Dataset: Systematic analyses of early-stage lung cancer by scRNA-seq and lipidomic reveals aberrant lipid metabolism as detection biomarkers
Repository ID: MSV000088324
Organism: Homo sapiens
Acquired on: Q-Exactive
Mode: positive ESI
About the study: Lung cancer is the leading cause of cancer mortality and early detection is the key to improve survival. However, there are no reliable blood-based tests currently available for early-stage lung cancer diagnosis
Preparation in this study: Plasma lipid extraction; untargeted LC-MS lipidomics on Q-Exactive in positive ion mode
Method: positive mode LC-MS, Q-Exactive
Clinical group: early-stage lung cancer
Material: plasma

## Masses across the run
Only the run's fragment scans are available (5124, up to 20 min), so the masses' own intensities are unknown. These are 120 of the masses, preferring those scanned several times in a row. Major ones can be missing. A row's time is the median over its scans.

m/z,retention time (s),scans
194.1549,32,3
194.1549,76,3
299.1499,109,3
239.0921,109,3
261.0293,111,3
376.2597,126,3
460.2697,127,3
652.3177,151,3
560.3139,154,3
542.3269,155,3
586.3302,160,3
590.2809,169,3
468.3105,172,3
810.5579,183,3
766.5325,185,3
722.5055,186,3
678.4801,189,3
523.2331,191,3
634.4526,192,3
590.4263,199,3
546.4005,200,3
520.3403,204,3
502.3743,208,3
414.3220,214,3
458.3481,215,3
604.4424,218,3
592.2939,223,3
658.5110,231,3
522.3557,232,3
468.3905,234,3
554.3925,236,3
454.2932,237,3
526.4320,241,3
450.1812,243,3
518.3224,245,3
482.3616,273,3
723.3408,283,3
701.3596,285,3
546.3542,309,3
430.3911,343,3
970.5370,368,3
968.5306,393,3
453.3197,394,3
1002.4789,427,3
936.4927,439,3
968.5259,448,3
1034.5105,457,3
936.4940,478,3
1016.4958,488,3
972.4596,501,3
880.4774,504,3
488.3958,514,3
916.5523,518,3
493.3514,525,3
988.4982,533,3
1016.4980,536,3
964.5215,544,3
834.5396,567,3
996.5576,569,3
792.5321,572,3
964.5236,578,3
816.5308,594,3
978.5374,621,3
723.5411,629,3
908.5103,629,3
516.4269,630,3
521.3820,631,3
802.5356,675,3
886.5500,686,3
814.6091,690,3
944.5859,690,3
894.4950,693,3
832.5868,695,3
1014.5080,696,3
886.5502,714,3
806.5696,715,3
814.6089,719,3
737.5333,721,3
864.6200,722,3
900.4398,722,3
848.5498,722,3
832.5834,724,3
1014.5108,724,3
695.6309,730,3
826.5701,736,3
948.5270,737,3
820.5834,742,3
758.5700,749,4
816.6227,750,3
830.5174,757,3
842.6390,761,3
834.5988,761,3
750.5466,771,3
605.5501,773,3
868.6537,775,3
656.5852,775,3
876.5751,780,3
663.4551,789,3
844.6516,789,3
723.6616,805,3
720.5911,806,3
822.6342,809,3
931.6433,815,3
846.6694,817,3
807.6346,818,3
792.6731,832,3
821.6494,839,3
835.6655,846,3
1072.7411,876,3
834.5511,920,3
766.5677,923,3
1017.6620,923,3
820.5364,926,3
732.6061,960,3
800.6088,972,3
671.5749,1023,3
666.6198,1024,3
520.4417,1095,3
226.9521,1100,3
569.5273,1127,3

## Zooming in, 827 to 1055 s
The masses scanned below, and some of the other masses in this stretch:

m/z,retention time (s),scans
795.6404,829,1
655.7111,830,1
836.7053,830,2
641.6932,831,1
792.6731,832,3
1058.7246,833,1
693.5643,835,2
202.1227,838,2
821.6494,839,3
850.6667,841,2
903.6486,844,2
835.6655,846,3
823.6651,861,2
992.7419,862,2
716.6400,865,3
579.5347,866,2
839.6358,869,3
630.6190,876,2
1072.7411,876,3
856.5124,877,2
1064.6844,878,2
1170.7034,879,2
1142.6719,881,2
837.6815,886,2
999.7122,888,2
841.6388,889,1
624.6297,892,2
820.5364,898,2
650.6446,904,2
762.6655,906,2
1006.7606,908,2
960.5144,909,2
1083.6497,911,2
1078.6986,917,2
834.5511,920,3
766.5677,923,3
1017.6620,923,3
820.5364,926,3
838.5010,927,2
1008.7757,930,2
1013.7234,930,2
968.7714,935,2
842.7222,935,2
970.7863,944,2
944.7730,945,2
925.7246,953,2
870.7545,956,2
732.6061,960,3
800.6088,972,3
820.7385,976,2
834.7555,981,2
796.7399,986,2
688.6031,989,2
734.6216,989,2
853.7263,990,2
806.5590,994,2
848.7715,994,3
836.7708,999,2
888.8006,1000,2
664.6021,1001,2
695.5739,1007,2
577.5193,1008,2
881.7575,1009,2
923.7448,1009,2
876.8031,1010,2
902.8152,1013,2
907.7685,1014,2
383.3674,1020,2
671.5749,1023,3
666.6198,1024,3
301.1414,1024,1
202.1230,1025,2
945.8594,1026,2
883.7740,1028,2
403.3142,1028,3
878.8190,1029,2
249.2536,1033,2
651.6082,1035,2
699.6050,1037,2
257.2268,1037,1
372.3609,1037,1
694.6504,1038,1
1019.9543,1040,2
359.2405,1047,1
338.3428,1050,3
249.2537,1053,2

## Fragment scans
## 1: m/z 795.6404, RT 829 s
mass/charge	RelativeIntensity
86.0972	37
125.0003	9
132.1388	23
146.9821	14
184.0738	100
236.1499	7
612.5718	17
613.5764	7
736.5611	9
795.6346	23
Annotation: Ion formula probably C44H89N2NaO6P+. Confidence 0.54.

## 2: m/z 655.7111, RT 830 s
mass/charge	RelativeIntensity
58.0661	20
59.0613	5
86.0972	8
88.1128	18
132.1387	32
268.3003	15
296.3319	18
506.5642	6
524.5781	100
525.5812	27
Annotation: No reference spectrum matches. No formula scored well. Small ions: 132.1387 C7H18NO+, 88.1128 C5H14N+, 86.0972 C5H12N+, 59.0613 C2H7N2+, 58.0661 C3H8N+.

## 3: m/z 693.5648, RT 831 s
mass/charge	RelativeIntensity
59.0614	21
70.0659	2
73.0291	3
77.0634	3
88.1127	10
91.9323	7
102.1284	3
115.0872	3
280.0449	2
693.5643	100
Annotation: Composition C40H78NaO7+; not identified further. This ion alone may not settle the call.

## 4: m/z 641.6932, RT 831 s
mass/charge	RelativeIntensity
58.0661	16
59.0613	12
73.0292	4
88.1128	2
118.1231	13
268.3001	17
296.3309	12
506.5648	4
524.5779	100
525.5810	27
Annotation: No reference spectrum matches. No formula scored well. Small ions: 118.1231 C6H16NO+, 59.0613 C2H7N2+, 58.0661 C3H8N+.

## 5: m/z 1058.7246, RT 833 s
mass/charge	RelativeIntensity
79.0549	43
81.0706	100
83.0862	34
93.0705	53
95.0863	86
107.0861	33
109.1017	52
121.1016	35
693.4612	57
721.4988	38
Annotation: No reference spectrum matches. No formula scored well. Small ions: 109.1017 C8H13+, 95.0863 C7H11+, 93.0705 C7H9+, 81.0706 C6H9+, 79.0549 C6H7+.

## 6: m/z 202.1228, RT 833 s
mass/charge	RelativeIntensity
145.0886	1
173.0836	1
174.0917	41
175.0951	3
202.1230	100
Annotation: Tentatively 6-ethoxy-2,4-dimethylquinoline, CCOc1ccc2nc(C)cc(C)c2c1 (C13H15NO, [M+H]+). Confidence 0.66.
Chance of each structure for C13H15NO [M+H]+: 6-ethoxy-2,4-dimethylquinoline, CCOc1ccc2nc(C)cc(C)c2c1 (0.66); none of these (0.34)

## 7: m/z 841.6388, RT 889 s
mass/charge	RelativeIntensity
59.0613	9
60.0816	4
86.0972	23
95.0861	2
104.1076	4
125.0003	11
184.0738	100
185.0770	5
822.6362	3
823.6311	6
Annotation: Ion formula probably C45H91N2NaO8P+. This ion alone may not settle the call. Confidence 0.65.

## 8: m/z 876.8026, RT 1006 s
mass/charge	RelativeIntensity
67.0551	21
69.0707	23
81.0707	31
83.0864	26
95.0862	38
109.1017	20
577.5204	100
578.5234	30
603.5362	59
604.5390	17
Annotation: Peaks explained: 603.5362 C39H71O4+, 577.5204 C37H69O4+. triacylglycerol; TG 52:2; C55H102O6; [M+NH4]+.

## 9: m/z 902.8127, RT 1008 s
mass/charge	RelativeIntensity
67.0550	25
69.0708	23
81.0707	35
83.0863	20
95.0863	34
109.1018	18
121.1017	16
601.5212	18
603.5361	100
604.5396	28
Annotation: Fragment formulas: 603.5361 C39H71O4+, 81.0707 C6H9+. Lipid: TG 54:3 (C57H104O6, [M+NH4]+).

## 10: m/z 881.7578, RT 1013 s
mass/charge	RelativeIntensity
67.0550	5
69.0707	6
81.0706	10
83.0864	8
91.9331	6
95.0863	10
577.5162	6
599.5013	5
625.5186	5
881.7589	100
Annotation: Elutes with scan 8, and together they fit one molecule, C55H102O6, as [M+NH4]+ there and [M+Na]+ here. So this ion is probably C55H102NaO6+.

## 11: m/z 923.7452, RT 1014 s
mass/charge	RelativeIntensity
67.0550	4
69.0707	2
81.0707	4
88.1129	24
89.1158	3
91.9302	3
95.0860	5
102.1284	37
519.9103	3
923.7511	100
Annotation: Appears at about the same time as scan 9, and together they fit one molecule, C57H104O6, as [M+NH4]+ there and [M+K]+ here. So this ion is probably C57H104KO6+.

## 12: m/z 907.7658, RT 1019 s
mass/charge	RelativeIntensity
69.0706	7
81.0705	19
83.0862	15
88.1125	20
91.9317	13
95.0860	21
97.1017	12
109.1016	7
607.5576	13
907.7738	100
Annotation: Appears at about the same time as scan 9, and the two masses fit one molecule, C57H104O6, as [M+NH4]+ there and [M+Na]+ here. Without that clue: Tentatively the lipid HexCer 48:4;O2 (C54H99NO8, [M+NH4]+). A better scan would help confirm this. Confidence 0.68.

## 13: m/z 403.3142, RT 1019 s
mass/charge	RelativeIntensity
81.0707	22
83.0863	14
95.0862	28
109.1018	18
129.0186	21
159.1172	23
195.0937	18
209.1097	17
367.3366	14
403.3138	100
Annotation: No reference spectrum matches. No formula scored well. Small ions: 159.1172 C12H15+, 109.1018 C8H13+, 95.0862 C7H11+, 83.0863 C6H11+, 81.0707 C6H9+.

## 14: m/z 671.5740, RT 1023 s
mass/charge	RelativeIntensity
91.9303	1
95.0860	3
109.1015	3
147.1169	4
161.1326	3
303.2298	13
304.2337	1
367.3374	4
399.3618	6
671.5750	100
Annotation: Assigned product ions: 303.2298 C18H32NaO2+, 161.1326 C12H17+, 147.1169 C11H15+, 109.1015 C8H13+, 95.0860 C7H11+. Likely formula C45H76O2 ([M+Na]+, ion C45H76NaO2+). Confidence 0.90. Class: Steroids and steroid derivatives.

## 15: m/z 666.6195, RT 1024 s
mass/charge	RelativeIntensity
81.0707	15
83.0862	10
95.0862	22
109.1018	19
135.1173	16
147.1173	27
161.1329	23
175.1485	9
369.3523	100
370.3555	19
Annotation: Elutes with scan 14, and together they fit one molecule, C45H76O2, as [M+Na]+ there and [M+NH4]+ here. CE 18:2, C45H76O2, [M+NH4]+; cholesteryl ester by its class-specific fragments.

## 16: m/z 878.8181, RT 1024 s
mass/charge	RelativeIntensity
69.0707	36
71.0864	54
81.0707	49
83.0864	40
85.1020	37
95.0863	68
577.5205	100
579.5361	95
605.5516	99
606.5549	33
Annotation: Lipid: TG 52:1 (C55H104O6, [M+NH4]+).

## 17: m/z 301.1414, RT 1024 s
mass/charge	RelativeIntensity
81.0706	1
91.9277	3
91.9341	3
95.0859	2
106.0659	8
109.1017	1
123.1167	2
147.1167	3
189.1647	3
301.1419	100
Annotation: Ion formula probably C16H22NaO4+. A better scan would help confirm this. Confidence 0.74.

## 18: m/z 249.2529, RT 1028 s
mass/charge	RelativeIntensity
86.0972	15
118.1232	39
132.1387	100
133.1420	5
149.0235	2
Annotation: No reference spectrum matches. No formula scored well. Small ions: 132.1387 C7H18NO+, 118.1232 C6H16NO+.

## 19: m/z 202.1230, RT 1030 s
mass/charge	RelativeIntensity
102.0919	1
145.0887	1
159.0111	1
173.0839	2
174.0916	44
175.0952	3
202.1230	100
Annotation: Tentatively 6-ethoxy-2,4-dimethylquinoline, CCOc1ccc2nc(C)cc(C)c2c1 (C13H15NO, [M+H]+). Confidence 0.66.
Chance of each structure for C13H15NO [M+H]+: 6-ethoxy-2,4-dimethylquinoline, CCOc1ccc2nc(C)cc(C)c2c1 (0.66); none of these (0.34)

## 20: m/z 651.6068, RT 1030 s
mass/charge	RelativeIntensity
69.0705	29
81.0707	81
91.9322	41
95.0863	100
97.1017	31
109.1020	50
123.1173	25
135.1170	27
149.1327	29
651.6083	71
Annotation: Ion formula probably C45H79O2+. Confidence 0.50.
Chance of each structure for C45H78O2 [M+H]+: CCCCCC=CCC=CCCCCCCCC(=O)OCC(C)CCCC(C)C1CCC2C3CCC4CCCCC4(C)C3CCC12C (0.10); CCCCCC=CCC=CCCCCCCCC(=O)OC1CCC2(C)C(CCC3C2CCC2(C)C(C(C)CCCC(C)C)CCC32)C1 (0.06); CC(C)CCCC(C)C1CCC2C3CCC4CC(CCCCCC=CCC=CCCCCCCCC(=O)O)CCC4(C)C3CCC12C (in silico) (0.03); none of these (0.81)

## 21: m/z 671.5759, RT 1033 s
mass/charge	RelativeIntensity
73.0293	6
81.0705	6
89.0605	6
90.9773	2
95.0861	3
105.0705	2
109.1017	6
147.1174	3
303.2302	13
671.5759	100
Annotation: Comes out with scan 15, and the two masses fit one molecule, C45H76O2, as [M+NH4]+ there and [M+Na]+ here. Tentatively the lipid CE 18:2 (C45H76O2, [M+Na]+). Confidence 0.58.

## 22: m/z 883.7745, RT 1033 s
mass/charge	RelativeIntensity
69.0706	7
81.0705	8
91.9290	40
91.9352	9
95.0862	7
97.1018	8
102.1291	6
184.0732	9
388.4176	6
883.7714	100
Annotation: Comes out with scan 16, and together they fit one molecule, C55H104O6, as [M+NH4]+ there and [M+Na]+ here. That would make the ion C55H104NaO6+.

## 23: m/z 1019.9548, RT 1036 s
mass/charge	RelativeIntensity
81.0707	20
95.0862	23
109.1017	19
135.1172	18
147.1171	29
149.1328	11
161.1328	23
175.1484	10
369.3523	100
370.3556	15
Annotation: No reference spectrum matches. No formula scored well. Small ions: 149.1328 C11H17+, 135.1172 C10H15+, 109.1017 C8H13+, 95.0862 C7H11+, 81.0707 C6H9+.

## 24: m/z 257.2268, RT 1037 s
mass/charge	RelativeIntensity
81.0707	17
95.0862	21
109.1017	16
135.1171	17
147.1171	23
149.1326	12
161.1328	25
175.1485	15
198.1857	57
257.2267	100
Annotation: Composition C19H29+; not identified further. Confidence 0.97.
Chance of each structure: CC12C=CCC1C1CC=C3CCCCC3(C)C1CC2 as [M+H]+ (0.21); Androstenol, CC12C=CCC1C1CCC3CC(O)CCC3(C)C1CC2 as [M+H-H2O]+ (0.07); Androstane-3,17-diol, CC12CCC3C(CCC4CC(O)CCC43C)C1CCC2O as [M+H-2H2O]+ (0.06); CC12CCCC=C1CCC1C2CCC2(C)C(O)CCC12 as [M+H-H2O]+ (0.04); none of these (0.62)

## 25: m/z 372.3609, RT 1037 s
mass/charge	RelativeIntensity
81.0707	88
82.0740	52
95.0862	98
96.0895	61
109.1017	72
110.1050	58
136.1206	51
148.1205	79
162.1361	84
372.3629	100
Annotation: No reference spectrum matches. No formula scored well. Small ions: 109.1017 C8H13+, 95.0862 C7H11+, 81.0707 C6H9+.

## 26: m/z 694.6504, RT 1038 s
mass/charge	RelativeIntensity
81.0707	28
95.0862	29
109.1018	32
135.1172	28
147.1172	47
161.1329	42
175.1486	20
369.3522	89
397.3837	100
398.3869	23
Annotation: [M+NH4]+ of CE 20:2, C47H80O2 (rule-based lipid annotation).

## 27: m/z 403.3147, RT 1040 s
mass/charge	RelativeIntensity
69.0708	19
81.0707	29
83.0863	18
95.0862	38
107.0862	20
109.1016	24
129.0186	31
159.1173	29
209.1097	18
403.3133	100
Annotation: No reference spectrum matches. No formula scored well. Small ions: 159.1173 C12H15+, 109.1016 C8H13+, 107.0862 C8H11+, 95.0862 C7H11+, 81.0707 C6H9+.

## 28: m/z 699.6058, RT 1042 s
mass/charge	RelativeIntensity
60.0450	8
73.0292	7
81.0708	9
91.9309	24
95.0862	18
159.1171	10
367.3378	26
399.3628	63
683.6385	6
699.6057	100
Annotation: Comes out with scan 26, and together they fit one molecule, C47H80O2, as [M+NH4]+ there and [M+Na]+ here. Tentatively the lipid CE 20:2 (C47H80O2, [M+Na]+). Confidence 0.59.

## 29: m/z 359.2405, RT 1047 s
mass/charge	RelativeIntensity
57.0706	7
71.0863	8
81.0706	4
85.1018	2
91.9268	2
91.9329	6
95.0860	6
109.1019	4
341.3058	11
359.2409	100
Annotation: Likely formula C17H36O6 ([M+Na]+, ion C17H36NaO6+). Confidence 0.88. Class: Organooxygen compounds. This ion alone may not settle the call.

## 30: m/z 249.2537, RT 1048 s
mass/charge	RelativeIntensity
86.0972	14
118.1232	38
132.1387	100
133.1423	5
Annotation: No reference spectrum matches. No formula scored well. Small ions: 132.1387 C7H18NO+, 118.1232 C6H16NO+.

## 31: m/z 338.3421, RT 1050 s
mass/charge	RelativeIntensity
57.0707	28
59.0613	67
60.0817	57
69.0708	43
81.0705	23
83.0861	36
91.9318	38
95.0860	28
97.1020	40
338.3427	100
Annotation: Assigned ions: 97.1020 C7H13+, 95.0860 C7H11+, 83.0861 C6H11+, 69.0708 C5H9+, 60.0817 C3H10N+, 57.0707 C4H9+. Likely formula C22H43NO ([M+H]+, ion C22H44NO+). Confidence 0.81.

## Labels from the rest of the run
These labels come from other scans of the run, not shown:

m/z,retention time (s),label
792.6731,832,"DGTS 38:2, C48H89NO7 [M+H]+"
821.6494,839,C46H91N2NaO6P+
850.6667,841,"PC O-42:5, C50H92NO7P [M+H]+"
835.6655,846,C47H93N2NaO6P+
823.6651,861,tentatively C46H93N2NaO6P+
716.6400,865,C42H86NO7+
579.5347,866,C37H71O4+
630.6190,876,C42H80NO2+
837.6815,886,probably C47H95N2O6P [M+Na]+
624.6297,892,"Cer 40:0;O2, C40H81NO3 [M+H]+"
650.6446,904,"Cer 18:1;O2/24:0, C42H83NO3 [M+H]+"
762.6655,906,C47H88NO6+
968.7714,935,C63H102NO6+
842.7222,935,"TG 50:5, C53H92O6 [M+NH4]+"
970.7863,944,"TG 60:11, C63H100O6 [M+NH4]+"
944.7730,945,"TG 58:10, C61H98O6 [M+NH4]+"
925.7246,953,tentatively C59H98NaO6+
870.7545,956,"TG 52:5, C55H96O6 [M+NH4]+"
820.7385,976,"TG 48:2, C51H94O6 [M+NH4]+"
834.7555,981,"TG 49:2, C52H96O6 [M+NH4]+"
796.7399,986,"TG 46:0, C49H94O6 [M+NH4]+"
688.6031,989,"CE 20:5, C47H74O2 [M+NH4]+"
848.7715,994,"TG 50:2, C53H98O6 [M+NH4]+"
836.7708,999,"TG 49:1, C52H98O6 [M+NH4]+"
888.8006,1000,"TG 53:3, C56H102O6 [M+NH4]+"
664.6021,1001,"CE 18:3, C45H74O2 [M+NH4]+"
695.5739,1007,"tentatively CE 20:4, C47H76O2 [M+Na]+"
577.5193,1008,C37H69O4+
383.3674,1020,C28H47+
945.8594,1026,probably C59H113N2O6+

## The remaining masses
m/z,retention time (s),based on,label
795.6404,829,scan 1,tentatively C44H89N2NaO6P+
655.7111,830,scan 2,unknown
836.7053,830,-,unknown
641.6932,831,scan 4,unknown
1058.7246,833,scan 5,unknown
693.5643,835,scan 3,probably C40H78NaO7+
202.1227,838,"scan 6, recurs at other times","tentatively 6-ethoxy-2,4-dimethylquinoline, C13H15NO [M+H]+ (perhaps background, or a peak's tail)"
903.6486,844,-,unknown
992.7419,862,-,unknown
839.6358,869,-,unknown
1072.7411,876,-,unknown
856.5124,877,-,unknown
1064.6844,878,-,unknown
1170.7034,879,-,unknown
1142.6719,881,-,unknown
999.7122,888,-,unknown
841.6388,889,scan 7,tentatively C45H91N2NaO8P+
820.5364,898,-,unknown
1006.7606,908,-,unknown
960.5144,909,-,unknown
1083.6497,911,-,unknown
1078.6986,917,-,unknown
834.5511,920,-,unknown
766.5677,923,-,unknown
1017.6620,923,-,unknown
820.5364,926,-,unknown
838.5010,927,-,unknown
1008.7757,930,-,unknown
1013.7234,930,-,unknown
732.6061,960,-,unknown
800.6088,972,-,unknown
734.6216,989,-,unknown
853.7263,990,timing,probably [M+Na]+ of the molecule that gives 848.7715 (TG 50:2)
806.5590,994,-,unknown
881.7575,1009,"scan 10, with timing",probably [M+Na]+ of the molecule that gives 876.8031 (TG 52:2)
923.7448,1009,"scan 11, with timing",probably [M+K]+ of the molecule that gives 902.8152 (TG 54:3)
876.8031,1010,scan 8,"TG 52:2, C55H102O6 [M+NH4]+"
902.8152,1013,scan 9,"TG 54:3, C57H104O6 [M+NH4]+"
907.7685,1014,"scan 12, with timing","tentatively HexCer 48:4;O2, C54H99NO8 [M+NH4]+, though it may just be [M+Na]+ of the molecule that gives 902.8152 (TG 54:3)"
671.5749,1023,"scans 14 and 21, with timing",probably [M+Na]+ of the molecule that gives 666.6198 (CE 18:2)
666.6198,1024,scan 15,"CE 18:2, C45H76O2 [M+NH4]+"
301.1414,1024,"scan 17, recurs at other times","tentatively C16H22NaO4+ (perhaps background, or a peak's tail)"
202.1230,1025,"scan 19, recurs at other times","tentatively 6-ethoxy-2,4-dimethylquinoline, C13H15NO [M+H]+ (perhaps background, or a peak's tail)"
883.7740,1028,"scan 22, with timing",probably [M+Na]+ of the molecule that gives 878.8190 (TG 52:1)
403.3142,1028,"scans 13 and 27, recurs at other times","unknown (perhaps background, or a peak's tail)"
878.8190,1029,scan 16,"TG 52:1, C55H104O6 [M+NH4]+"
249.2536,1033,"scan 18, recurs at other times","unknown (perhaps background, or a peak's tail)"
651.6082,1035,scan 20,tentatively C45H79O2+
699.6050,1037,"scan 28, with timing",probably [M+Na]+ of the molecule that gives 694.6504 (CE 20:2)
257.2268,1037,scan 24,C19H29+
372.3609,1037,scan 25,unknown
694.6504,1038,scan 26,"CE 20:2, C47H80O2 [M+NH4]+"
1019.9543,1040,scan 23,unknown
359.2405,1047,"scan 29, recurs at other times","probably C17H36O6 [M+Na]+ (perhaps background, or a peak's tail)"
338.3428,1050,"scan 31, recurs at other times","probably C22H43NO [M+H]+ (perhaps background, or a peak's tail)"
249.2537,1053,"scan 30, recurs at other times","unknown (perhaps background, or a peak's tail)"

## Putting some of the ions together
- At 994 s, 2 masses probably come from one molecule, TG 50:2 (C53H98O6): 848.7715 [M+NH4]+ and 853.7263 [M+Na]+.
- At 1010 s, 2 masses probably come from one molecule, TG 52:2 (C55H102O6): 876.8031 [M+NH4]+ and 881.7575 [M+Na]+.
- At 1013 s, 2 masses probably come from one molecule, TG 54:3 (C57H104O6): 902.8152 [M+NH4]+ and 923.7448 [M+K]+.
- At 1024 s, 2 masses probably come from one molecule, CE 18:2 (C45H76O2): 666.6198 [M+NH4]+ and 671.5749 [M+Na]+.
- At 1029 s, 2 masses probably come from one molecule, TG 52:1 (C55H104O6): 878.8190 [M+NH4]+ and 883.7740 [M+Na]+.
- At 1038 s, 2 masses probably come from one molecule, CE 20:2 (C47H80O2): 694.6504 [M+NH4]+ and 699.6050 [M+Na]+.